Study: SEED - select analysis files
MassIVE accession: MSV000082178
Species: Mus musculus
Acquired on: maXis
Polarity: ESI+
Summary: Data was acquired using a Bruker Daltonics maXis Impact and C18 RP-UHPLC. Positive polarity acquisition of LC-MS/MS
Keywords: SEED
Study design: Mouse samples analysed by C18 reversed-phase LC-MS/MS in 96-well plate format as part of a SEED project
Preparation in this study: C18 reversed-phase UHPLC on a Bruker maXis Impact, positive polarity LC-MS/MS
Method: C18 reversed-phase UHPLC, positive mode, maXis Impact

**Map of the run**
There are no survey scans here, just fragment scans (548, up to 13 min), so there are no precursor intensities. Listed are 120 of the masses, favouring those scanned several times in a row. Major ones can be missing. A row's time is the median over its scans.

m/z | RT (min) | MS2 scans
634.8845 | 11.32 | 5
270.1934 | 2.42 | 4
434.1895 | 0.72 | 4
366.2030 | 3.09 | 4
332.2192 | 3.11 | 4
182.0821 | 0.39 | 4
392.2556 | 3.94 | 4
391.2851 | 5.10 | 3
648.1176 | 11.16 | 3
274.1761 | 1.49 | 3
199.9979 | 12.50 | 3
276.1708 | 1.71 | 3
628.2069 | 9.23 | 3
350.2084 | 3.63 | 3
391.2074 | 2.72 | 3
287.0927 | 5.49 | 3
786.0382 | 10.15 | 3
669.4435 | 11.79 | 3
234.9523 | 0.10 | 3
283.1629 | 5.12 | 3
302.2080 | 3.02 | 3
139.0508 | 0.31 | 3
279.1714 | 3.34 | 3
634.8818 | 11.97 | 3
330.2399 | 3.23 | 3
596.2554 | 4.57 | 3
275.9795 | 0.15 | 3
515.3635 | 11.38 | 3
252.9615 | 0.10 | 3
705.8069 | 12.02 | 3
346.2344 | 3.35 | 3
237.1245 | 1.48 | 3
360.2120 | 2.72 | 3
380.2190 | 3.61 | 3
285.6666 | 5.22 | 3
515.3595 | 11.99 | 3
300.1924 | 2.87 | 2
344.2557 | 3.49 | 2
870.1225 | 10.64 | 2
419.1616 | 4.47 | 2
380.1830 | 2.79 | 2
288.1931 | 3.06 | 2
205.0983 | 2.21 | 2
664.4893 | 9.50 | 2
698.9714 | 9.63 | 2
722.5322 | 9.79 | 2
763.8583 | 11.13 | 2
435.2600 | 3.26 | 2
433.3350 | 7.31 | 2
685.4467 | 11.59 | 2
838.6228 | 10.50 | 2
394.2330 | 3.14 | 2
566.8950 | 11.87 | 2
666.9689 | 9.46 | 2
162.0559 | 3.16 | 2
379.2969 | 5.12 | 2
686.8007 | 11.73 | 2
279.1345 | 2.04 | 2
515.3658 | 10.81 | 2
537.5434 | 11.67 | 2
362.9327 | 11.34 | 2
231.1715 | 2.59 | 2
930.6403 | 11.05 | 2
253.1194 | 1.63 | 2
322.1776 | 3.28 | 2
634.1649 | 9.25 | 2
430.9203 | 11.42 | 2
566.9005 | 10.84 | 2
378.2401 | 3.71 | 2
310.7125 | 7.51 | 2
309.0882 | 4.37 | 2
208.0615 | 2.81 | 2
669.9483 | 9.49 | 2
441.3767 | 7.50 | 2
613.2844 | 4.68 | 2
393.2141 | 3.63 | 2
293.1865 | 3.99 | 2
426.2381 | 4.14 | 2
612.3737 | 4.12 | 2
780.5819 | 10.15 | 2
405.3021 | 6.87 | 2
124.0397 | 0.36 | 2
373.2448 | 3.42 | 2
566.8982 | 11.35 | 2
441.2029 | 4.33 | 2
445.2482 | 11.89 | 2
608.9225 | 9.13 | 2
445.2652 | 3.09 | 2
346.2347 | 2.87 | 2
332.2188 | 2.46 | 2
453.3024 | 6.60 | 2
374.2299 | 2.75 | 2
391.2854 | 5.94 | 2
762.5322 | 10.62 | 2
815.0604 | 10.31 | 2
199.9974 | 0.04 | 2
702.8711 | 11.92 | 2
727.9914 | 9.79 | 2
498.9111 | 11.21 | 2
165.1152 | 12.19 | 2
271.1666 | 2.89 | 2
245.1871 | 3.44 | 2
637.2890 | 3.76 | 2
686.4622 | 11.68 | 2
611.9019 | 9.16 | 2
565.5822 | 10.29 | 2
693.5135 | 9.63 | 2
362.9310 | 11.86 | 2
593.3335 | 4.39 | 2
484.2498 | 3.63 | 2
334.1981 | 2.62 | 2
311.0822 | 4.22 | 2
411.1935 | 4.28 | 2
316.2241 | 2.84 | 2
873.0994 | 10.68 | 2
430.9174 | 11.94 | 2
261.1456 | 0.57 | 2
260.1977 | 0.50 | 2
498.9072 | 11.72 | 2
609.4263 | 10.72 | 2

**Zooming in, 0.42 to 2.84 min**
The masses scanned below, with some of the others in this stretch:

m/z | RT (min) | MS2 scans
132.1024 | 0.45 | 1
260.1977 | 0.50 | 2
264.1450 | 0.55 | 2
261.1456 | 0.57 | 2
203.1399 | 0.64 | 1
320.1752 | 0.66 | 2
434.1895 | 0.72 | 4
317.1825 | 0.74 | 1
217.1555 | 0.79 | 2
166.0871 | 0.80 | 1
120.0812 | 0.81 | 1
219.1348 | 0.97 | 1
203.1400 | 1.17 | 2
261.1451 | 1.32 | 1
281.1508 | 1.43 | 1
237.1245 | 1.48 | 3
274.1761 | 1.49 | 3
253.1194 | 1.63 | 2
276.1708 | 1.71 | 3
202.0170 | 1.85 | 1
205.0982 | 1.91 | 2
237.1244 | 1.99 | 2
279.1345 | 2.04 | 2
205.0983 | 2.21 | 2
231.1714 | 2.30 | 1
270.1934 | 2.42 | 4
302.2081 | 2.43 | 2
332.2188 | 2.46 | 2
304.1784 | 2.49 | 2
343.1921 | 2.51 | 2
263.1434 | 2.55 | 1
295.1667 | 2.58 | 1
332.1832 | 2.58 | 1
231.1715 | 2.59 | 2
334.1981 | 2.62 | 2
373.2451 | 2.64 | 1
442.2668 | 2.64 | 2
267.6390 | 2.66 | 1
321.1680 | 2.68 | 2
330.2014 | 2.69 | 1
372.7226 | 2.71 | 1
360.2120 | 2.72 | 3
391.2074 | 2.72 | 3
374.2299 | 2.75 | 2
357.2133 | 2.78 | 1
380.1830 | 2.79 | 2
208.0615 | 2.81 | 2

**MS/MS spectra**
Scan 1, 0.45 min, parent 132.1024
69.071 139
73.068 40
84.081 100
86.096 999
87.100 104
Ion C6H14NO2+, likely [M+H]+ of C6H13NO2; structure open. Estimated probability 0.98. Likely class: Carboxylic acids and derivatives.
Peak assignments: 69.071 = C5H9+ | 84.081 = C5H10N+ | 86.096 = C5H12N+
Possible structures for C6H13NO2 [M+H]+ (probability): Leucine, CC(C)CC(N)C(=O)O (21%) | Isoleucine, CCC(C)C(N)C(=O)O (7%) | N-Methylvaline, CNC(C(=O)O)C(C)C (4%) | other (68%)

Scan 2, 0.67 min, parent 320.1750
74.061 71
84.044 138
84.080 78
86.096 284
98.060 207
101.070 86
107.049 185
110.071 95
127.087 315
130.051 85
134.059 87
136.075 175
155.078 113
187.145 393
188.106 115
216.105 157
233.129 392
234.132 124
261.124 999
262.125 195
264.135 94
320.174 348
[M+H]+ of C15H21N5O3; a weak lead is N=C(N)NCCCC1NC(=O)C(Cc2ccc(O)cc2)NC1=O or something close to it. Estimated probability 0.65.
Peak assignments: 74.061 = C3H8NO+ | 84.044 = C4H6NO+ | 86.096 = C5H12N+ | 98.060 = C5H8NO+ | 107.049 = C7H7O+ | 127.087 = C6H11N2O+ | 130.051 = C5H8NO3+ | 136.075 = C6H8N4+• | 187.145 = C9H19N2O2+ | 188.106 = C10H12N4+• | 216.105 = C13H14NO2+ | 261.124 = C14H17N2O3+ | 264.135 = C13H18N3O3+ | 320.174 = C15H22N5O3+ precursor

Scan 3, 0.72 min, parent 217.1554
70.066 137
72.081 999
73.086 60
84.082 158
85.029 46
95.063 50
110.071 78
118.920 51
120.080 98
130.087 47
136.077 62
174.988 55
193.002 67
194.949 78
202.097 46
Ion C10H21N2O3+, likely [M+H]+ of C10H20N2O3; structure open. Estimated probability 0.94. Likely class: Carboxylic acids and derivatives.
Peak assignments: 70.066 = C4H8N+ | 72.081 = C4H10N+ | 84.082 = C5H10N+ | 85.029 = C4H5O2+ | 130.087 = C6H12NO2+ | 136.077 = C8H10NO+

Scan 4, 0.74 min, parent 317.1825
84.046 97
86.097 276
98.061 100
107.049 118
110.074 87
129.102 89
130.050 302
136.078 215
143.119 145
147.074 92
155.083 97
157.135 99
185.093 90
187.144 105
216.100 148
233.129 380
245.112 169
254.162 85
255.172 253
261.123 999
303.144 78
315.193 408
Small ions: 157.135 C8H17N2O+, 130.050 C5H8NO3+, 86.097 C5H12N+.

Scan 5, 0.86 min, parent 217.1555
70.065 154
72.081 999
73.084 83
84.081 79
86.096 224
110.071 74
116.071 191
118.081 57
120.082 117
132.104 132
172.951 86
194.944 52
Ion C10H21N2O3+, likely [M+H]+ of C10H20N2O3; structure open. Estimated probability 0.84. Likely class: Carboxylic acids and derivatives.
Peak assignments: 70.065 = C4H8N+ | 72.081 = C4H10N+ | 84.081 = C5H10N+ | 86.096 = C5H12N+ | 116.071 = C5H10NO2+ | 120.082 = C8H10N+

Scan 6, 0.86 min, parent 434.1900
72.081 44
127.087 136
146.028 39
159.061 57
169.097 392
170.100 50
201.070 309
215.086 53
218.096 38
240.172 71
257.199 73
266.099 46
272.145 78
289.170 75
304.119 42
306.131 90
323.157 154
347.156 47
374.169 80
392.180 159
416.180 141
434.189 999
Ion C17H32N5O4S2+, likely [M+H]+ of C17H31N5O4S2; structure open. Estimated probability 0.84. Likely class: Carboxylic acids and derivatives.
Peak assignments: 72.081 = C4H10N+ | 127.087 = C6H11N2O+ | 146.028 = C5H8NO2S+ | 159.061 = C6H11N2OS+ | 169.097 = C8H13N2O2+ | 201.070 = C8H13N2O2S+ | 218.096 = C8H16N3O2S+ | 240.172 = C12H22N3O2+ | 257.199 = C12H25N4O2+ | 272.145 = C12H22N3O2S+ | 347.156 = C17H23N4O2S+ | 374.169 = C15H28N5O2S2+ | 392.180 = C15H30N5O3S2+ | 416.180 = C17H30N5O3S2+ | 434.189 = C17H32N5O4S2+ precursor

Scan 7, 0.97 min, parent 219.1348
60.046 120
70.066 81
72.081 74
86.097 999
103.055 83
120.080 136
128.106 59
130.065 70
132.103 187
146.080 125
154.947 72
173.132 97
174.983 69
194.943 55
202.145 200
Ion C9H19N2O4+, likely [M+H]+ of C9H18N2O4; structure open. Estimated probability 0.95. Likely class: Carboxylic acids and derivatives.
Peak assignments: 70.066 = C4H8N+ | 72.081 = C4H10N+ | 86.097 = C5H12N+ | 103.055 = C8H7+ | 130.065 = C9H8N+ | 132.103 = C6H14NO2+

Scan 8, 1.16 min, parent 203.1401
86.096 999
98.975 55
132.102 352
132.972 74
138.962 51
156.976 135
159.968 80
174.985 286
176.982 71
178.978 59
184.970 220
Ion C9H19N2O3+, likely [M+H]+ of C9H18N2O3; structure open. Estimated probability 0.92. Likely class: Carboxylic acids and derivatives.
Peak assignments: 86.096 = C5H12N+ | 132.102 = C6H14NO2+
Possible structures for C9H18N2O3 [M+H]+ (probability): Ala-Ile, CCC(C)C(NC(=O)C(C)N)C(=O)O (32%) | Leu-ala, CC(C)CC(N)C(=O)NC(C)C(=O)O (7%) | Ala-Leu, CC(C)CC(NC(=O)C(C)N)C(=O)O (6%) | other (55%)

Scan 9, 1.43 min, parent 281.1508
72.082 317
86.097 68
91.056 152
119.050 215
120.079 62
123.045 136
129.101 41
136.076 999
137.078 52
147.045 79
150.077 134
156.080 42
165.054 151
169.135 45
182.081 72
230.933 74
Ion C14H21N2O4+, likely [M+H]+ of C14H20N2O4; structure open. Estimated probability 0.98. Likely class: Carboxylic acids and derivatives.
Peak assignments: 72.082 = C4H10N+ | 86.097 = C5H12N+ | 91.056 = C7H7+ | 119.050 = C8H7O+ | 123.045 = C7H7O2+ | 136.076 = C8H10NO+ | 147.045 = C9H7O2+ | 150.077 = C5H12NO4+ | 169.135 = C9H17N2O+
Possible structures for C14H20N2O4 [M+H]+ (probability): CCCC(N)C(=O)NC(Cc1ccc(O)cc1)C(=O)O (11%) | Tyrosyl-Valine, CC(C)C(NC(=O)C(N)Cc1ccc(O)cc1)C(=O)O (5%) | CCC(CN)C(=O)NC(Cc1ccc(O)cc1)C(=O)O (3%) | other (81%)

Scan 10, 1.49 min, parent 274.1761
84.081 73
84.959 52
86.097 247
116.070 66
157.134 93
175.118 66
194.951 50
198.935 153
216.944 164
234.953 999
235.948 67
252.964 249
Small ions: 86.097 C5H12N+, 84.081 C5H10N+.

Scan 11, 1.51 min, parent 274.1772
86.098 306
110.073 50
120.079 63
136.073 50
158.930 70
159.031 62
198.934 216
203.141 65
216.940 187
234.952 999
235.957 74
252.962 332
Ion formula probably C12H24N3O4+. Another ion of the same compound would help confirm this. Some main peaks are unassigned, so the spectrum may be mixed.

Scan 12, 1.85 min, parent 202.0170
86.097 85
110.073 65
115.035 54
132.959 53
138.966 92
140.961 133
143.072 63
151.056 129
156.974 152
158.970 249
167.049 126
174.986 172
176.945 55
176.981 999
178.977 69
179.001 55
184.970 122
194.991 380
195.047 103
Likely inorganic or metal-containing ion. Estimated probability 0.80.

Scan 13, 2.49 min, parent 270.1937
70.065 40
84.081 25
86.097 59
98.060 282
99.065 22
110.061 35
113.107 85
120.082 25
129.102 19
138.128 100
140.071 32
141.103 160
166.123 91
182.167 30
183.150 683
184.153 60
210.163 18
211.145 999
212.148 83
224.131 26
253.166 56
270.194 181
Ion C12H24N5O2+, likely [M+H]+ of C12H23N5O2; structure open. Estimated probability 0.98. Likely class: Carboxylic acids and derivatives.
Peak assignments: 86.097 = C5H12N+ | 98.060 = C5H8NO+ | 138.128 = C9H16N+ | 141.103 = C7H13N2O+ | 183.150 = C10H19N2O+ | 211.145 = C11H19N2O2+ | 253.166 = C12H21N4O2+ | 270.194 = C12H24N5O2+ precursor
Possible structures for C12H23N5O2 [M+H]+ (probability): cyclo(L-Leu-Arg), CC(C)CC1NC(=O)C(CCCNC(=N)N)NC1=O (44%) | CCC(C)C1NC(=O)C(CCCNC(=N)N)NC1=O (in silico) (7%) | other (49%)

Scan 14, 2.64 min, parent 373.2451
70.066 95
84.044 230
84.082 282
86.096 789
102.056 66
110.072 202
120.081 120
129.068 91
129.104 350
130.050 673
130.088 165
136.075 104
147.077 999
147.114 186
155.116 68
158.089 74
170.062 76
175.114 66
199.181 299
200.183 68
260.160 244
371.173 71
Small ions: 147.077 C5H11N2O3+, 130.088 C6H12NO2+, 130.050 C5H8NO3+, 129.104 C6H13N2O+, 102.056 C4H8NO2+, 86.096 C5H12N+, 84.082 C5H10N+, 70.066 C4H8N+.

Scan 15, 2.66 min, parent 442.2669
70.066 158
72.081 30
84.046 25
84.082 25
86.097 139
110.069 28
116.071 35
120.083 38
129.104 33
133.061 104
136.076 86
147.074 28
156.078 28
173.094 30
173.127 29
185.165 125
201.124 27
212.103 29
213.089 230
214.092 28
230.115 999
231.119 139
Ion C20H36N5O6+, likely [M+H]+ of C20H35N5O6; structure open. Estimated probability 0.94.
Peak assignments: 70.066 = C4H8N+ | 86.097 = C5H12N+ | 133.061 = C4H9N2O3+ | 136.076 = C8H10NO+ | 213.089 = C9H13N2O4+ | 230.115 = C9H16N3O4+
Possible structures for C20H35N5O6 [M+H]+ (probability): CC(C)CC(N)C(=O)NC(C(=O)N1CCCC1C(=O)NC(CC(N)=O)C(=O)O)C(C)C (in silico) (7%) | CCC(C)C(N)C(=O)NC(C(=O)N1CCCC1C(=O)NC(CC(N)=O)C(=O)O)C(C)C (in silico) (4%) | other (89%)

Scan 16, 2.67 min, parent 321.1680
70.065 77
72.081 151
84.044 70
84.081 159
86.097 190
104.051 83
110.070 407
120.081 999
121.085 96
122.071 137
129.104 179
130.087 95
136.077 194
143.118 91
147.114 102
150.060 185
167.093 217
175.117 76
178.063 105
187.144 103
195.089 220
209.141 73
Small ions: 147.114 C6H15N2O2+, 136.077 C8H10NO+, 129.104 C6H13N2O+, 120.081 C8H10N+, 86.097 C5H12N+, 84.081 C5H10N+, 72.081 C4H10N+, 70.065 C4H8N+.

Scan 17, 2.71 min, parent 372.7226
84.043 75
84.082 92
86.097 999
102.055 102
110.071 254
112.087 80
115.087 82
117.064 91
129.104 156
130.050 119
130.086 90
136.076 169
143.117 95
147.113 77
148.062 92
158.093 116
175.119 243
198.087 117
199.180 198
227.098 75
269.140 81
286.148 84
Small ions: 147.113 C6H15N2O2+, 130.050 C5H8NO3+, 129.104 C6H13N2O+, 115.087 C5H11N2O+, 112.087 C5H10N3+, 102.055 C4H8NO2+, 86.097 C5H12N+, 84.082 C5H10N+.

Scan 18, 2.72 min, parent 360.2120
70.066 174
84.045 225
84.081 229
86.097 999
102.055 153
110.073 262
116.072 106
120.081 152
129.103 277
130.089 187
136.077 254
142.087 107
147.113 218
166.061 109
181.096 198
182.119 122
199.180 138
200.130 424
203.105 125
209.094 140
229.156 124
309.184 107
Ion C16H30N3O6+, likely [M+H]+ of C16H29N3O6; structure open. A better scan would help confirm this. Estimated probability 0.80.
Peak assignments: 70.066 = C4H8N+ | 84.045 = C4H6NO+ | 84.081 = C5H10N+ | 86.097 = C5H12N+ | 102.055 = C4H8NO2+ | 110.073 = C5H8N3+ | 116.072 = C5H10NO2+ | 120.081 = C8H10N+ | 129.103 = C6H13N2O+ | 136.077 = C8H10NO+ | 142.087 = C7H12NO2+ | 147.113 = C6H15N2O2+ | 166.061 = C7H8N3O2+ | 182.119 = C10H16NO2+ | 200.130 = C10H18NO3+ | 229.156 = C11H21N2O3+
Possible structures for C16H29N3O6 [M+H]+ (probability): Leu-Val-Glu, CC(C)CC(N)C(=O)NC(C(=O)NC(CCC(=O)O)C(=O)O)C(C)C (6%) | Ile-Val-Glu, CCC(C)C(N)C(=O)NC(C(=O)NC(CCC(=O)O)C(=O)O)C(C)C (5%) | other (89%)

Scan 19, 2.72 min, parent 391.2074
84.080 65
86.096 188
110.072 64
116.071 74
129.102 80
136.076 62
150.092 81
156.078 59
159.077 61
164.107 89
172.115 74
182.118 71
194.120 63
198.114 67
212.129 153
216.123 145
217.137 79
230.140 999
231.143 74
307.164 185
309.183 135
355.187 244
Ion formula probably C17H31N2O8+. A better scan would help confirm this. Estimated probability 0.69.
Peak assignments: 84.080 = C5H10N+ | 86.096 = C5H12N+ | 116.071 = C5H10NO2+ | 136.076 = C8H10NO+ | 150.092 = C9H12NO+ | 159.077 = C6H11N2O3+ | 182.118 = C10H16NO2+ | 194.120 = C11H16NO2+ | 198.114 = C10H16NO3+ | 212.129 = C11H18NO3+ | 216.123 = C10H18NO4+ | 230.140 = C11H20NO4+ | 309.183 = C16H25N2O4+ | 355.187 = C17H27N2O6+
Possible structures for C17H30N2O8 [M+H]+ (probability): CC(C)CC(NCC(=O)C(O)C(O)C(O)CO)C(=O)N1CCCC1C(=O)O (in silico) (11%) | other (89%)

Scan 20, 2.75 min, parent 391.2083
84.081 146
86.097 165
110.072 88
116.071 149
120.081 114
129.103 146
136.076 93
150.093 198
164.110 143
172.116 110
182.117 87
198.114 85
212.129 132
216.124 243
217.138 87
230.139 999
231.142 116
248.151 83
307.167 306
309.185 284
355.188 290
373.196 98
Ion C17H31N2O8+, likely [M+H]+ of C17H30N2O8; structure open. Estimated probability 0.79. Likely class: Carboxylic acids and derivatives. A better scan would help confirm this.
Peak assignments: 84.081 = C5H10N+ | 86.097 = C5H12N+ | 116.071 = C5H10NO2+ | 120.081 = C8H10N+ | 129.103 = C6H13N2O+ | 136.076 = C8H10NO+ | 150.093 = C9H12NO+ | 198.114 = C10H16NO3+ | 212.129 = C11H18NO3+ | 216.124 = C10H18NO4+ | 230.139 = C11H20NO4+ | 248.151 = C11H22NO5+ | 307.167 = C16H23N2O4+ | 355.188 = C17H27N2O6+
Possible structures for C17H30N2O8 [M+H]+ (probability): CC(C)CC(NCC(=O)C(O)C(O)C(O)CO)C(=O)N1CCCC1C(=O)O (in silico) (14%) | other (86%)

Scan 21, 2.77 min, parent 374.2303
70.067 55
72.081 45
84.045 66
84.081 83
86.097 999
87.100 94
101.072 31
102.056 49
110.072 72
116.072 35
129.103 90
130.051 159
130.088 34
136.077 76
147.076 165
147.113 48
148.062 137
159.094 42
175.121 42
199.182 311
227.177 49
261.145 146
[M+H]+ of C17H31N3O6; a weak lead is Leu-Ile-Glu, CCC(C)C(NC(=O)C(N)CC(C)C)C(=O)NC(CCC(=O)O)C(=O)O or something close to it. Estimated probability 0.51.
Peak assignments: 70.067 = C4H8N+ | 72.081 = C4H10N+ | 84.045 = C4H6NO+ | 84.081 = C5H10N+ | 86.097 = C5H12N+ | 102.056 = C4H8NO2+ | 110.072 = C5H8N3+ | 129.103 = C6H13N2O+ | 130.051 = C5H8NO3+ | 136.077 = C8H10NO+ | 148.062 = C5H10NO4+ | 199.182 = C11H23N2O+ | 227.177 = C12H23N2O2+ | 261.145 = C11H21N2O5+

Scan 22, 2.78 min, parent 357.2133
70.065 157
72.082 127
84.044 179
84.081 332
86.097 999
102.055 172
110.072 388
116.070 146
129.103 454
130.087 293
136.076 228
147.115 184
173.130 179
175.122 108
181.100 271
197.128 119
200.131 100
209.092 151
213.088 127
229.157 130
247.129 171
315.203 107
Mass differences fit C2H2O to 315.203. Small ions: 102.055 C4H8NO2+, 86.097 C5H12N+, 84.081 C5H10N+, 72.082 C4H10N+, 70.065 C4H8N+.

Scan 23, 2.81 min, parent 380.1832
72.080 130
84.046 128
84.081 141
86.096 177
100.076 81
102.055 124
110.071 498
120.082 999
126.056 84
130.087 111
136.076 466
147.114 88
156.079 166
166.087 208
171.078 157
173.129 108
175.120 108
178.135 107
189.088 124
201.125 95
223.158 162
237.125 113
Ion C18H26N3O6+, likely [M+H]+ of C18H25N3O6; structure open. Estimated probability 0.76.
Peak assignments: 72.080 = C4H10N+ | 84.046 = C4H6NO+ | 84.081 = C5H10N+ | 86.096 = C5H12N+ | 100.076 = C5H10NO+ | 102.055 = C4H8NO2+ | 110.071 = C5H8N3+ | 120.082 = C8H10N+ | 126.056 = C6H8NO2+ | 130.087 = C6H12NO2+ | 136.076 = C8H10NO+ | 147.114 = C6H15N2O2+ | 166.087 = C9H12NO2+ | 171.078 = C7H11N2O3+ | 173.129 = C8H17N2O2+ | 178.135 = C10H16N3+ | 189.088 = C7H13N2O4+ | 201.125 = C9H17N2O3+ | 223.158 = C13H21NO2+• | 237.125 = C12H17N2O3+
Possible structures for C18H25N3O6 [M+H]+ (probability): Val-Phe-Asp, CC(C)C(N)C(=O)NC(Cc1ccccc1)C(=O)NC(CC(=O)O)C(=O)O (14%) | other (86%)

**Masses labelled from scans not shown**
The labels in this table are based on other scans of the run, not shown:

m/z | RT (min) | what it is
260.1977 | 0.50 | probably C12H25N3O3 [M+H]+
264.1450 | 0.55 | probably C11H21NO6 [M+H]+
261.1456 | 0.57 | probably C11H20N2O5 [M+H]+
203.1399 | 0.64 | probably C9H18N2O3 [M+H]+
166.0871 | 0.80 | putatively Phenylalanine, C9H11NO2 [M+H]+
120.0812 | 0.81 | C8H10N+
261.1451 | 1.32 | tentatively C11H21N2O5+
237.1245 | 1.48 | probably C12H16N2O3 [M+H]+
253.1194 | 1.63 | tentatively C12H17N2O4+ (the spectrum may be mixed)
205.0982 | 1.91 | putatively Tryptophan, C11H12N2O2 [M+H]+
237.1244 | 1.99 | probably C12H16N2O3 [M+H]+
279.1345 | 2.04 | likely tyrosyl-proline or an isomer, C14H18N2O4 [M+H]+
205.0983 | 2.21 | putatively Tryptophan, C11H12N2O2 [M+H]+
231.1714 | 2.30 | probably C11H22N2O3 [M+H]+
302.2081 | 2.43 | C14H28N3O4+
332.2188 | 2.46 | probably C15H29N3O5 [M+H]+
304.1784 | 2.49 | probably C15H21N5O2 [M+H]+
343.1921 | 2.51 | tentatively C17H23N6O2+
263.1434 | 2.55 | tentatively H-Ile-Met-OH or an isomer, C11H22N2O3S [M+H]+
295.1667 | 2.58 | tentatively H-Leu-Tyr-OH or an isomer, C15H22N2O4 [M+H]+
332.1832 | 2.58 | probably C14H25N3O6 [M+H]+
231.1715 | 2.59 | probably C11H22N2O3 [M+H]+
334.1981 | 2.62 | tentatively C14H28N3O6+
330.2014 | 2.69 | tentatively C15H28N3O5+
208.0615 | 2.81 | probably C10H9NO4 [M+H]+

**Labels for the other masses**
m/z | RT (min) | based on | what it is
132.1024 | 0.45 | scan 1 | probably C6H13NO2 [M+H]+
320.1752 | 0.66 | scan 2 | tentatively N=C(N)NCCCC1NC(=O)C(Cc2ccc(O)cc2)NC1=O or an isomer, C15H21N5O3 [M+H]+
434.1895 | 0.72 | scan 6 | probably C17H31N5O4S2 [M+H]+
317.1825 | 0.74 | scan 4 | not assigned
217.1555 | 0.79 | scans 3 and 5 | probably C10H20N2O3 [M+H]+
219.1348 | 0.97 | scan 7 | probably C9H18N2O4 [M+H]+
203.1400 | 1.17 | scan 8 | probably C9H18N2O3 [M+H]+
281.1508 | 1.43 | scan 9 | probably C14H20N2O4 [M+H]+
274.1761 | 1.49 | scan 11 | tentatively C12H24N3O4+ (the spectrum may be mixed)
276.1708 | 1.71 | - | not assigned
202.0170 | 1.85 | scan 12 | probably an inorganic or metal-containing ion
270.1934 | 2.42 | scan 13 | probably C12H23N5O2 [M+H]+
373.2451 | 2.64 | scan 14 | not assigned
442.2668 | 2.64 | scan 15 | probably C20H35N5O6 [M+H]+
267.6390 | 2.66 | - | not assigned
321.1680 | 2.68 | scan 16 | not assigned
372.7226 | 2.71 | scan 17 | not assigned
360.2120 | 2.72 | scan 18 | probably C16H29N3O6 [M+H]+
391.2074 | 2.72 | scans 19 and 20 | probably C17H30N2O8 [M+H]+
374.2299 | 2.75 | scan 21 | tentatively Leu-Ile-Glu or an isomer, C17H31N3O6 [M+H]+
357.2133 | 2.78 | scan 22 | not assigned
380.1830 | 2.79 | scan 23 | probably C18H25N3O6 [M+H]+